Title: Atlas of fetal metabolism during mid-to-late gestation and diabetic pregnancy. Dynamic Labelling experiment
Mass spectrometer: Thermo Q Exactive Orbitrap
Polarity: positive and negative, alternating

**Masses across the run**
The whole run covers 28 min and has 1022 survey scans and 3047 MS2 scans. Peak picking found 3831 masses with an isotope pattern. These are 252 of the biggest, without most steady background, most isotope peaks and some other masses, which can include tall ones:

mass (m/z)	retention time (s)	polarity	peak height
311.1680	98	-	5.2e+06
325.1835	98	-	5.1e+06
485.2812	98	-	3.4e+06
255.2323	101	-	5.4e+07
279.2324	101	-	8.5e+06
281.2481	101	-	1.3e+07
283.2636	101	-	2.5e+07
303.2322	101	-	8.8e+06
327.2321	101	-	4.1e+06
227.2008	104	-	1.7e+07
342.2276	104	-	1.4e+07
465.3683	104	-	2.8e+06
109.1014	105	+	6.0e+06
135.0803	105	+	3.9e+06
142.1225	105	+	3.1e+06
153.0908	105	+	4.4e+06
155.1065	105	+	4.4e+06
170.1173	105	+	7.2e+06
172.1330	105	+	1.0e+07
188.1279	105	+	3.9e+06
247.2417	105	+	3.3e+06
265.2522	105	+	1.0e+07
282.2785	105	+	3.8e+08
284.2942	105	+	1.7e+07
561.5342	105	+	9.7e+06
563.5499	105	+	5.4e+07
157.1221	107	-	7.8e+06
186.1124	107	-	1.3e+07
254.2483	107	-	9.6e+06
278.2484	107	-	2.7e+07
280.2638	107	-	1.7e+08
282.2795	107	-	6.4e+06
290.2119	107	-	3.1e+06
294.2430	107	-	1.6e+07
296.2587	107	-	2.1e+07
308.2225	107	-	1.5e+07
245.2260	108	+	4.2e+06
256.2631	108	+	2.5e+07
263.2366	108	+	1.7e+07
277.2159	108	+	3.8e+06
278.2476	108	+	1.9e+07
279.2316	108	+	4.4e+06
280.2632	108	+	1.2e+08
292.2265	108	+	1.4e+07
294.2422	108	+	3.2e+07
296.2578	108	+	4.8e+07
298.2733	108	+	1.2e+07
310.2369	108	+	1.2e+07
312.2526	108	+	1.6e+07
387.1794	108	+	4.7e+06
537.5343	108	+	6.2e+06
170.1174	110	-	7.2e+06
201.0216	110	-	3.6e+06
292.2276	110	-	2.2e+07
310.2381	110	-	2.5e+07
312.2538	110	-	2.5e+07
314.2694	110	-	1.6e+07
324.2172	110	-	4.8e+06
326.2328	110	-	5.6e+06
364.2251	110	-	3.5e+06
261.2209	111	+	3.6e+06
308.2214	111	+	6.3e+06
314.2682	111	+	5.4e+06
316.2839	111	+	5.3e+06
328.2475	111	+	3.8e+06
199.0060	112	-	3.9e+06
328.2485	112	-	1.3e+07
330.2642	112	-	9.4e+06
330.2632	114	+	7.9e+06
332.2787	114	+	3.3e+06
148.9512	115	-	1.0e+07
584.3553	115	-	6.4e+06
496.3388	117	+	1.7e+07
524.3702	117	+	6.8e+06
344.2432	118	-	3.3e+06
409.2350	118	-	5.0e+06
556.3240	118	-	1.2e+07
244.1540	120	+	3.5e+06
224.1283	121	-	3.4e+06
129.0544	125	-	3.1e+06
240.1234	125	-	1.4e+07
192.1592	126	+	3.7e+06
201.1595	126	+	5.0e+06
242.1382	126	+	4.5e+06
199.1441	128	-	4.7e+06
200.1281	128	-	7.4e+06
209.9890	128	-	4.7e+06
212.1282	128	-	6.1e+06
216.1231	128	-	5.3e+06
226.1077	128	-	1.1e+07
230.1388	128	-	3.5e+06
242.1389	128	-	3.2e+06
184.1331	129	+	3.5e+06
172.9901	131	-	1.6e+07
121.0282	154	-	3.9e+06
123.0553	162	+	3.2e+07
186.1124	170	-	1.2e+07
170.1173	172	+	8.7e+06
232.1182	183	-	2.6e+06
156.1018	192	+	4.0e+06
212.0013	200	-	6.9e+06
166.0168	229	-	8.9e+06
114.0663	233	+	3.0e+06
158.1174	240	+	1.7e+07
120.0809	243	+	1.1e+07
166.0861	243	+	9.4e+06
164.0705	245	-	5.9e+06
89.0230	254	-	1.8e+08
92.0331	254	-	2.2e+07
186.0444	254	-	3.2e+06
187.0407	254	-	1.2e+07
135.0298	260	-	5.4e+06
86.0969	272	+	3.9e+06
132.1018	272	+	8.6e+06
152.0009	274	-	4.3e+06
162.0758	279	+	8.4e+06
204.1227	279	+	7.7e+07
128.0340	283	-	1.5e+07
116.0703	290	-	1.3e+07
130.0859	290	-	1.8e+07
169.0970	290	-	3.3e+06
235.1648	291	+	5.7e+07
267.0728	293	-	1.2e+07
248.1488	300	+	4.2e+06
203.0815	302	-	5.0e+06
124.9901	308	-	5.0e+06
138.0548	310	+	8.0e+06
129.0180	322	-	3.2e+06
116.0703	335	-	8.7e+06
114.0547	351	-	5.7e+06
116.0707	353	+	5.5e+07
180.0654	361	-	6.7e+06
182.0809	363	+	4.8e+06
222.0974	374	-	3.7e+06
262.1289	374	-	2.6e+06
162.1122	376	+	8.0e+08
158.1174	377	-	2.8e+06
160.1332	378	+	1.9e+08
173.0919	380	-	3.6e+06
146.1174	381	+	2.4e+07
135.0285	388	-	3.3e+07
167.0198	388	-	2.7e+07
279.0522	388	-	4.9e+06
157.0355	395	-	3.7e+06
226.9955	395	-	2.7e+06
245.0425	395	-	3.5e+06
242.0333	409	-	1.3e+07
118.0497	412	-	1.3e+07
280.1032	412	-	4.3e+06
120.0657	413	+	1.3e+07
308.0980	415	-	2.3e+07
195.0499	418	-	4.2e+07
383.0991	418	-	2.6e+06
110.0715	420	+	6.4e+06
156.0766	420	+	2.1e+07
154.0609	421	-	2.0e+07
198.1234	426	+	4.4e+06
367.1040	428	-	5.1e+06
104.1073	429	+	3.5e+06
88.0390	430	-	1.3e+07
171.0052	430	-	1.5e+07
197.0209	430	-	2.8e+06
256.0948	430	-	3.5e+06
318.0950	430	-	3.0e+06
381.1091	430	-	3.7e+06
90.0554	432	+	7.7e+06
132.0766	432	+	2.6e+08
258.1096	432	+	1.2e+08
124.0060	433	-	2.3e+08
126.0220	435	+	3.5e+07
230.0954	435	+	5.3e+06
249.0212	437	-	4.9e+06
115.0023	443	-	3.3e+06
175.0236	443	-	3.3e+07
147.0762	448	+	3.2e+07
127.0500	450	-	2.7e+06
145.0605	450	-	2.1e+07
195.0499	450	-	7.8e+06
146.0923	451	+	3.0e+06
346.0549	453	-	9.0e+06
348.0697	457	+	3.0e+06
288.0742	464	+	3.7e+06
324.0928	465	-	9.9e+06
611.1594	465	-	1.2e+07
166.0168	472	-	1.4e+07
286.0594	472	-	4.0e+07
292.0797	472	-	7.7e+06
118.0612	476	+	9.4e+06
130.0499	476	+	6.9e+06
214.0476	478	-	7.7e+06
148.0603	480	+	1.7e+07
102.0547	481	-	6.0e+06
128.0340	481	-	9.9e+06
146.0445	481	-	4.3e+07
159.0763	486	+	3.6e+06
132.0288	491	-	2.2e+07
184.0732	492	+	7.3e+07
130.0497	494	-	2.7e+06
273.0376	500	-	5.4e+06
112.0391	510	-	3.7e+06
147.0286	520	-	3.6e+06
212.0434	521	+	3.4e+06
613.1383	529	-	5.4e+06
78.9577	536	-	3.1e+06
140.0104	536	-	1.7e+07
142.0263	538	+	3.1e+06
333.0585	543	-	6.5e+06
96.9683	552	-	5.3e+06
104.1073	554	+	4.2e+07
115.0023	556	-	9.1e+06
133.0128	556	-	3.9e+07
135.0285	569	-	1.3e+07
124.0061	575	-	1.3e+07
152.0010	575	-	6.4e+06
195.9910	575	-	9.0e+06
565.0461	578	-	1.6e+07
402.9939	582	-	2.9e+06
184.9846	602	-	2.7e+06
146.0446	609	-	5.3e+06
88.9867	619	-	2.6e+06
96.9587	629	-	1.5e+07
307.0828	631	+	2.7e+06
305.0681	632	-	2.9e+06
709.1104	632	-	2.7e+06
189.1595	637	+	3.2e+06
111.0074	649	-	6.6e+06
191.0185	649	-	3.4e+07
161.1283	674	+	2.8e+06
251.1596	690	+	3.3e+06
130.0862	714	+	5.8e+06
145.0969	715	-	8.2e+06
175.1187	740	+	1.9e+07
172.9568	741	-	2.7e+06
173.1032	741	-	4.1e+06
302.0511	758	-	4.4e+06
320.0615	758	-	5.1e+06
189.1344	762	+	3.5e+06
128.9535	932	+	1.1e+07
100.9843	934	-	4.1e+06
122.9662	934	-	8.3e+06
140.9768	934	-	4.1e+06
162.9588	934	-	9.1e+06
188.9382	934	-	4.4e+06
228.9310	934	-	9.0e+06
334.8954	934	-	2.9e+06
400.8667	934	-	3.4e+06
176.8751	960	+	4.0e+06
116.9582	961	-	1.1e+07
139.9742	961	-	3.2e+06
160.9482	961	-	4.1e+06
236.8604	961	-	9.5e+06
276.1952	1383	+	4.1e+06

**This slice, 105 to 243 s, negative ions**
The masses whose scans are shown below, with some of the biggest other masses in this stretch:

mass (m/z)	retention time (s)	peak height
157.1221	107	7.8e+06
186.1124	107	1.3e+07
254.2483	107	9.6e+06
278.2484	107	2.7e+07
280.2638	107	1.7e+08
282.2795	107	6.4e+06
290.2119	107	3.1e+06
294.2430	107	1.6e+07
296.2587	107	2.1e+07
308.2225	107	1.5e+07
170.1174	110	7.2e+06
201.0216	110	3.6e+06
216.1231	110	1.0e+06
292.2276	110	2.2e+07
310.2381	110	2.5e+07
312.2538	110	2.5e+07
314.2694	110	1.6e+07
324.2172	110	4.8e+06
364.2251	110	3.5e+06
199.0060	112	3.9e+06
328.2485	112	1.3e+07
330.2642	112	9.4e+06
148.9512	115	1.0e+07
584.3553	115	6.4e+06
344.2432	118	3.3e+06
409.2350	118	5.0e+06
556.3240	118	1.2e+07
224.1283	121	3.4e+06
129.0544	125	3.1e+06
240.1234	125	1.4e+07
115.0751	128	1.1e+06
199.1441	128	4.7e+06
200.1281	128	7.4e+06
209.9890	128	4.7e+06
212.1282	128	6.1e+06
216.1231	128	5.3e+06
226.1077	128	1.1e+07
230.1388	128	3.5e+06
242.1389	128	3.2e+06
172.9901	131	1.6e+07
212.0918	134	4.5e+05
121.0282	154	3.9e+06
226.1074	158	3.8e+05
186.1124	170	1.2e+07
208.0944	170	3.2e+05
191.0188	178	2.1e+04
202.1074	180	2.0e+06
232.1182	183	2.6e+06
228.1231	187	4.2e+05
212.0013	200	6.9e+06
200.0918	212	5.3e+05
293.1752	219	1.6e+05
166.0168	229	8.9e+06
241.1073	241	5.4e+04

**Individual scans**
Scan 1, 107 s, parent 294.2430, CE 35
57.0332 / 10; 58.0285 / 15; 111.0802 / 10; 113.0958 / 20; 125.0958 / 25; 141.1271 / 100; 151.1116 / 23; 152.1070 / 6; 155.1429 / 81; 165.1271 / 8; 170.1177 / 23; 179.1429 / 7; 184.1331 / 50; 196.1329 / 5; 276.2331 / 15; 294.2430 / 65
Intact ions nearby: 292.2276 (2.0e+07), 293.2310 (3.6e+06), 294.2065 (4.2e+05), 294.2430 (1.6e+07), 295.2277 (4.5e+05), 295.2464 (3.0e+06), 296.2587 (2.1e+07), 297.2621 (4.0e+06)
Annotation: Ion formula probably C18H32NO2-. May be an in-source fragment.

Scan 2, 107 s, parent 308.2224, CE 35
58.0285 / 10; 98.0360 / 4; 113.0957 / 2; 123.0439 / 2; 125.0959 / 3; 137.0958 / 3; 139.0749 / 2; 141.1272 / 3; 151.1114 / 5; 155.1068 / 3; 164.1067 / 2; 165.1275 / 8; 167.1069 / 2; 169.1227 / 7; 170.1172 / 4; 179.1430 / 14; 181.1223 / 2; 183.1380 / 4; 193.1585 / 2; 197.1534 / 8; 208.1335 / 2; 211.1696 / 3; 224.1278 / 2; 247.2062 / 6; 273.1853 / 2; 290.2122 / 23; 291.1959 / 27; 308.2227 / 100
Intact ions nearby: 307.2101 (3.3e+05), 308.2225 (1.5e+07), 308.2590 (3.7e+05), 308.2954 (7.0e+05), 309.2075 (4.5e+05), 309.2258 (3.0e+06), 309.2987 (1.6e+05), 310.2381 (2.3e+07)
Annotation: Ion formula probably C18H30NO3-.
Fragment ions: 169.1227 = C10H17O2- loss of C8H13NO | 208.1335 = C12H18NO2- loss of C6H12O | 211.1696 = C13H23O2- loss of C5H7NO | 247.2062 = C17H27O- loss of CH3NO2 | 273.1853 = C18H25O2- loss of H2O + NH3 | 290.2122 = C18H28NO2- loss of H2O | 291.1959 = C18H27O3- loss of NH3 | 308.2227 = precursor

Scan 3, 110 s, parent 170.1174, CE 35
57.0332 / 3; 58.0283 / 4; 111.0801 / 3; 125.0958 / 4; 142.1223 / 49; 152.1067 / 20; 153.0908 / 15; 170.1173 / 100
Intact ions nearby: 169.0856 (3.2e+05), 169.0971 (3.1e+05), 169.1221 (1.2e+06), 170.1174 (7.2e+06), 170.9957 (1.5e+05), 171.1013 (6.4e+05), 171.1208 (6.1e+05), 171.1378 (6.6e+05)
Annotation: Mass differences fit NH3 to 153.0908, H2O to 152.1067, CO to 142.1223.

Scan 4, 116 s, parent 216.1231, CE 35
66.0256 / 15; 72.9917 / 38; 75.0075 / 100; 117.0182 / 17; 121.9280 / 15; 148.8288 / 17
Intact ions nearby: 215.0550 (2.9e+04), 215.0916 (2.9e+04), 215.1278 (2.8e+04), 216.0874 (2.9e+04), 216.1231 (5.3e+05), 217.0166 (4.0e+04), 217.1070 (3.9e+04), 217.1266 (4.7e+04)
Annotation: Ion formula probably C10H18NO4-.

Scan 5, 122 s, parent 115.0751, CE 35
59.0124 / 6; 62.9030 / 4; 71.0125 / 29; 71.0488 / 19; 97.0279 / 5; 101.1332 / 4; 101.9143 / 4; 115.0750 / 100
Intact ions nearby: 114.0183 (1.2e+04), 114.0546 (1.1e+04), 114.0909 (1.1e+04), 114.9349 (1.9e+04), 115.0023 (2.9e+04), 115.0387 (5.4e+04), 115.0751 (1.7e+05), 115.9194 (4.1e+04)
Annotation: Mass differences fit C4H8 to 59.0124.

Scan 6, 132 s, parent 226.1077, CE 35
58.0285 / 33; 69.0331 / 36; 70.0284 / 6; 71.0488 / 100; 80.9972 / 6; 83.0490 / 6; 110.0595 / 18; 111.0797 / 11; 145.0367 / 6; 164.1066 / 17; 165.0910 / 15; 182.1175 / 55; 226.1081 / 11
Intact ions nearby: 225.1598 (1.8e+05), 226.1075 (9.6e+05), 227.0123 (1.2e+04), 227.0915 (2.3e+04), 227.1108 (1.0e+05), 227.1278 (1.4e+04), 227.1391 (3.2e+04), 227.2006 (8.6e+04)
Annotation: Ion formula probably C11H16NO4-.

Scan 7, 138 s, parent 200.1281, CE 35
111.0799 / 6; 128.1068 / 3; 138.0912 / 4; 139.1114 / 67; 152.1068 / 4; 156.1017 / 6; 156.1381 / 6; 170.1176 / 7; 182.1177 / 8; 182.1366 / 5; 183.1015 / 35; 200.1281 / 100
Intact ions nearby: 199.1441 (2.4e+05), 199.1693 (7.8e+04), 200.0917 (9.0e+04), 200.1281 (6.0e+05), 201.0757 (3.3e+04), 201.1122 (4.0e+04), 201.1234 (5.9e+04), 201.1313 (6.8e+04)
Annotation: Mass differences fit NH3 to 183.1015, H2O to 182.1177, CH2O to 170.1176.

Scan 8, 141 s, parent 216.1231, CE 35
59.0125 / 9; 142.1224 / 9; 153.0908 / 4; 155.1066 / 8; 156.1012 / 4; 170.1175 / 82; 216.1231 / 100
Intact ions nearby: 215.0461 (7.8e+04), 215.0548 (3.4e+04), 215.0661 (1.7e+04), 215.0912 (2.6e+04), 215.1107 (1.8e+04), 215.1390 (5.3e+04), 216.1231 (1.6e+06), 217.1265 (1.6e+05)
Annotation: Mass differences fit CH2O2 to 170.1175, C2H2O3 to 142.1224.

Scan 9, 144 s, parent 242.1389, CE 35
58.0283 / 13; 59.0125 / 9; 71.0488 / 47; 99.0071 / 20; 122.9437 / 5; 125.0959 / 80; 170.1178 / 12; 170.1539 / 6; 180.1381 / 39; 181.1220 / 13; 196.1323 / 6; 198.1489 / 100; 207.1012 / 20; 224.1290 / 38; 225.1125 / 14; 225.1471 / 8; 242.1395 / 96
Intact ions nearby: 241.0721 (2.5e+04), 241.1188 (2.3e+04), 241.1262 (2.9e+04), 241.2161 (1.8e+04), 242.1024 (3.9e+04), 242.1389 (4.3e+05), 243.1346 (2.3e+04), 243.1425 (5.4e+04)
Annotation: Mass differences fit NH3 to 225.1125, H2O to 224.1290, CO2 to 198.1489.

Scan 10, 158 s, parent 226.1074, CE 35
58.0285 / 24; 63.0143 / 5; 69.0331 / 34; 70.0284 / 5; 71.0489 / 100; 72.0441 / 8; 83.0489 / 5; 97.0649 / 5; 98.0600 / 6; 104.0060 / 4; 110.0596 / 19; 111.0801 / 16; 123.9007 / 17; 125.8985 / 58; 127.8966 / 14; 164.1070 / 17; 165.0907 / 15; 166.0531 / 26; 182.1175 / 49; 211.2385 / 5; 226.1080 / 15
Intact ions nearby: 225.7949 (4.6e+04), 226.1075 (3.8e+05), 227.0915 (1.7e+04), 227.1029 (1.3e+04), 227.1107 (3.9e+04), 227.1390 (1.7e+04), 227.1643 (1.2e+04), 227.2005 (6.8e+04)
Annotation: Ion formula probably C11H16NO4-.

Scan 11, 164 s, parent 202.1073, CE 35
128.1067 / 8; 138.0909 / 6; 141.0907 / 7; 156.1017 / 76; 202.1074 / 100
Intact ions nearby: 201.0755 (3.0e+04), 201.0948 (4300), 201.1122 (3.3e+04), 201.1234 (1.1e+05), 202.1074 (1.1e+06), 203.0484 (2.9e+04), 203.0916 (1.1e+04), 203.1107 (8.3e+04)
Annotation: Mass differences fit CH2O2 to 156.1017, C2H2O3 to 128.1067.

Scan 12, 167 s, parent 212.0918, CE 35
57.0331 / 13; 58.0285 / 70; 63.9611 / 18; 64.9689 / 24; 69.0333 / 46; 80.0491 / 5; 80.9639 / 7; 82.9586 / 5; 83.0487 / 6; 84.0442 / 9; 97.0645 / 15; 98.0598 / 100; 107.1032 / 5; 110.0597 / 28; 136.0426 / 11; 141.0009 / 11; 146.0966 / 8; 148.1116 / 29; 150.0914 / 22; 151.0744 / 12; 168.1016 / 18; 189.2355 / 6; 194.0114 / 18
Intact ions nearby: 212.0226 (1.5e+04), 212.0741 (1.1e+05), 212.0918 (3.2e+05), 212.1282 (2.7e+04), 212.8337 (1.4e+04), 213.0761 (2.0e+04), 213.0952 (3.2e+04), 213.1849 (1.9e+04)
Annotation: Ion formula probably C10H14NO4-.

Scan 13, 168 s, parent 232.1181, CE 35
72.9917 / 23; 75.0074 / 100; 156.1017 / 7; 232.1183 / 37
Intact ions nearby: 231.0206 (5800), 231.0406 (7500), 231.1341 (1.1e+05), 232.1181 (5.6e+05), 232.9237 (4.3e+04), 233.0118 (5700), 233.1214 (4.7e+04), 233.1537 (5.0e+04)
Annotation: Ion formula probably C10H18NO5-. This ion alone may not settle the call.

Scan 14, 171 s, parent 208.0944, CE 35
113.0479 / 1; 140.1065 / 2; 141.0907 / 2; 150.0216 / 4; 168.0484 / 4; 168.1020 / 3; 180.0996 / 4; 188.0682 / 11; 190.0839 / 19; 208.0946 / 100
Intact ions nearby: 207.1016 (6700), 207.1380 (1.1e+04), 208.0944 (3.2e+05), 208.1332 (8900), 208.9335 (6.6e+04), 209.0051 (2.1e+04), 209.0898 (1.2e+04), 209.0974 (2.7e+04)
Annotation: Composition C9H15NNaO3-; not identified further. This ion alone may not settle the call.

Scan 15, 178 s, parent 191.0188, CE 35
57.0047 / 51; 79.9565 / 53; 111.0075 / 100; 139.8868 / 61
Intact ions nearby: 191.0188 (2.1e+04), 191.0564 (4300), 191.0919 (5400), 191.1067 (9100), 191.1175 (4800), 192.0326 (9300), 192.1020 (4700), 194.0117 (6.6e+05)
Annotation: Ion formula probably C6H7O7-. The spectrum may be mixed.

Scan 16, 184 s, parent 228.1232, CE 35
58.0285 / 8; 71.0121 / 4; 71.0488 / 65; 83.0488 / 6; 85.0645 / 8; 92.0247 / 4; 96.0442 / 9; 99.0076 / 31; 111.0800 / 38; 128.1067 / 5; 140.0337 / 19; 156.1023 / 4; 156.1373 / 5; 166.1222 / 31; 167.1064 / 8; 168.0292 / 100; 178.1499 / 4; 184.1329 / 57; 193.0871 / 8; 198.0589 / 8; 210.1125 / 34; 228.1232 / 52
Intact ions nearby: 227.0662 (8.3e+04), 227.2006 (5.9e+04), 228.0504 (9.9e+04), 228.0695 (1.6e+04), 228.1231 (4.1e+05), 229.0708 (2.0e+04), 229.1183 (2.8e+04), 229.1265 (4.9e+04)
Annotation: Mass differences fit H2O to 210.1125, CO2 to 184.1329.

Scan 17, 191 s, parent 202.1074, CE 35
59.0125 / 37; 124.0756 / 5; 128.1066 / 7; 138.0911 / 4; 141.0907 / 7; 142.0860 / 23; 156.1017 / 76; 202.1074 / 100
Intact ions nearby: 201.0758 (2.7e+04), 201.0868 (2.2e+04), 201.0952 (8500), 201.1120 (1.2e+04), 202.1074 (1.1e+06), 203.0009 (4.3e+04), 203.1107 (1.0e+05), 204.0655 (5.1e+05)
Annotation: Mass differences fit CH2O2 to 156.1017, C2H4O2 to 142.0860.

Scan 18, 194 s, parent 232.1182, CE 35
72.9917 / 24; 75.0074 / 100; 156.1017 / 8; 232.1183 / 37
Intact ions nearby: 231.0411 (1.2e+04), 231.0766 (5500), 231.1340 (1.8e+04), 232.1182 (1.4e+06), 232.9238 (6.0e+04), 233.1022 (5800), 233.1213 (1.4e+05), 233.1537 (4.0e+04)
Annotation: Ion formula probably C10H18NO5-. This ion alone may not settle the call.

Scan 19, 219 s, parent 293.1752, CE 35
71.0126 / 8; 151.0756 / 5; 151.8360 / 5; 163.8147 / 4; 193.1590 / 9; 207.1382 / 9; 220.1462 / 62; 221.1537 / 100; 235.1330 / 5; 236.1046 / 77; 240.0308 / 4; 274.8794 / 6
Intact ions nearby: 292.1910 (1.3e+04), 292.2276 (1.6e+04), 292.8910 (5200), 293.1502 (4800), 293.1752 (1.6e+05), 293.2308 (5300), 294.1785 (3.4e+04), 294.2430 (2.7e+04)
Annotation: [M-H]- of C17H26O4; a weak lead is CC(C)(C)C1=CC(O)(CCC(=O)O)C=C(C(C)(C)C)C1=O or something close to it.
Possible structures for C17H26O4 [M-H]- (probability): CC(C)(C)C1=CC(O)(CCC(=O)O)C=C(C(C)(C)C)C1=O: 34% | 2-(3,5-ditert-butyl-4-hydroxyphenoxy)propanoic acid, CC(Oc1cc(C(C)(C)C)c(O)c(C(C)(C)C)c1)C(=O)O: 10% | other: 56%
Fragment ions: 151.0756 = C9H11O2- loss of C8H14O2 | 193.1590 = C13H21O- loss of C4H4O3 | 207.1382 = C13H19O2- loss of C4H6O2 | 220.1462 = C14H20O2-• | 221.1537 = C14H21O2- loss of C3H4O2 | 235.1330 = C14H19O3- loss of C3H6O | 236.1046 = C13H16O4-•

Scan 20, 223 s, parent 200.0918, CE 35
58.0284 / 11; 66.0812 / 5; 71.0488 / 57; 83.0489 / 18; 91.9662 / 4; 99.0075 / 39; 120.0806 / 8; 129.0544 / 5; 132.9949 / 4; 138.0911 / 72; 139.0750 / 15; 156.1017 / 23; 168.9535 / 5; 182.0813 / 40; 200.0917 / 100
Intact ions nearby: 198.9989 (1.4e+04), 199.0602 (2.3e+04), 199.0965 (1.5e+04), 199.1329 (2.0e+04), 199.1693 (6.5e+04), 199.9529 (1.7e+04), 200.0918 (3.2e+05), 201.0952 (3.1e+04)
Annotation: Ion formula probably C9H14NO4-. This ion alone may not settle the call.

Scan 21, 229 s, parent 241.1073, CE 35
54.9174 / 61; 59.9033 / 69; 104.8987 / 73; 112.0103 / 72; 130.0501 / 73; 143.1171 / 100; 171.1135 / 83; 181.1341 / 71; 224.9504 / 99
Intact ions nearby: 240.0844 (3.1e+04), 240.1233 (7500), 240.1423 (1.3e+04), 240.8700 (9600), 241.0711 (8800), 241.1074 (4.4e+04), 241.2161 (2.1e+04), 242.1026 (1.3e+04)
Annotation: Ion formula probably C12H17O5-. Some main peaks are unassigned, so the spectrum may be mixed. The spectrum may be mixed.

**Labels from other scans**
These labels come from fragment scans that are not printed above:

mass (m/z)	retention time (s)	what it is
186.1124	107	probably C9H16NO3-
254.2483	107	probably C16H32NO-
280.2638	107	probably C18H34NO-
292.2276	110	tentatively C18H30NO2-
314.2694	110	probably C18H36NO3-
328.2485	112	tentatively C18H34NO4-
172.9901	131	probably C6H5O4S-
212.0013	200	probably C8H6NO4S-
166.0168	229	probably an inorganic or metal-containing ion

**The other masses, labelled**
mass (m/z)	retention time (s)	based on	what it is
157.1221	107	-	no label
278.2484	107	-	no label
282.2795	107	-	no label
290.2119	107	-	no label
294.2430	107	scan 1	tentatively C18H32NO2-
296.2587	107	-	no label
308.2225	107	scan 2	tentatively C18H30NO3-
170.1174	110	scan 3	no label
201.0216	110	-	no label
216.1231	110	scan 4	tentatively C10H18NO4-
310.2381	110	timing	probably [M-H-H2O]- of the molecule that gives 328.2485 (tentatively C18H35NO4)
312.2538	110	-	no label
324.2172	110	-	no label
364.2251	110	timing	probably [M+Cl]- of the molecule that gives 328.2485 (tentatively C18H35NO4)
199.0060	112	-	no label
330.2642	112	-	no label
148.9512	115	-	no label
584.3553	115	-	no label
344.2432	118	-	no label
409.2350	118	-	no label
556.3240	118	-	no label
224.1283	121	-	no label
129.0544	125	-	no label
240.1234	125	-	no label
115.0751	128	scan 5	no label
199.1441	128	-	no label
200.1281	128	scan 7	no label
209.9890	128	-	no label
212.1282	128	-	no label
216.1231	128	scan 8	no label
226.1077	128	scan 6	tentatively C11H16NO4-
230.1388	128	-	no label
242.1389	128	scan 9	no label
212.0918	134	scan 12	tentatively C10H14NO4-
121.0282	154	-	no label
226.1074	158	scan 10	tentatively C11H16NO4-
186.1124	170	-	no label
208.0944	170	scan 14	probably C9H15NNaO3-
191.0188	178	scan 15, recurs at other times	tentatively C6H7O7- (the spectrum may be mixed) (perhaps background, or a peak's tail)
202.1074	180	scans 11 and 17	no label
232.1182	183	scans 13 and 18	tentatively C10H18NO5-
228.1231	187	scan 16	no label
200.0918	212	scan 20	tentatively C9H14NO4-
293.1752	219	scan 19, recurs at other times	tentatively CC(C)(C)C1=CC(O)(CCC(=O)O)C=C(C(C)(C)C)C1=O or an isomer, C17H26O4 [M-H]-, usually a lab contaminant (perhaps background, or a peak's tail)
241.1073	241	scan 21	tentatively C12H17O5- (the spectrum may be mixed)

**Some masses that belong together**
- At 112 s, 3 masses probably come from one molecule, C18H35NO4: 328.2485 [M-H]-, 364.2251 [M+Cl]- and 310.2381 [M-H-H2O]-.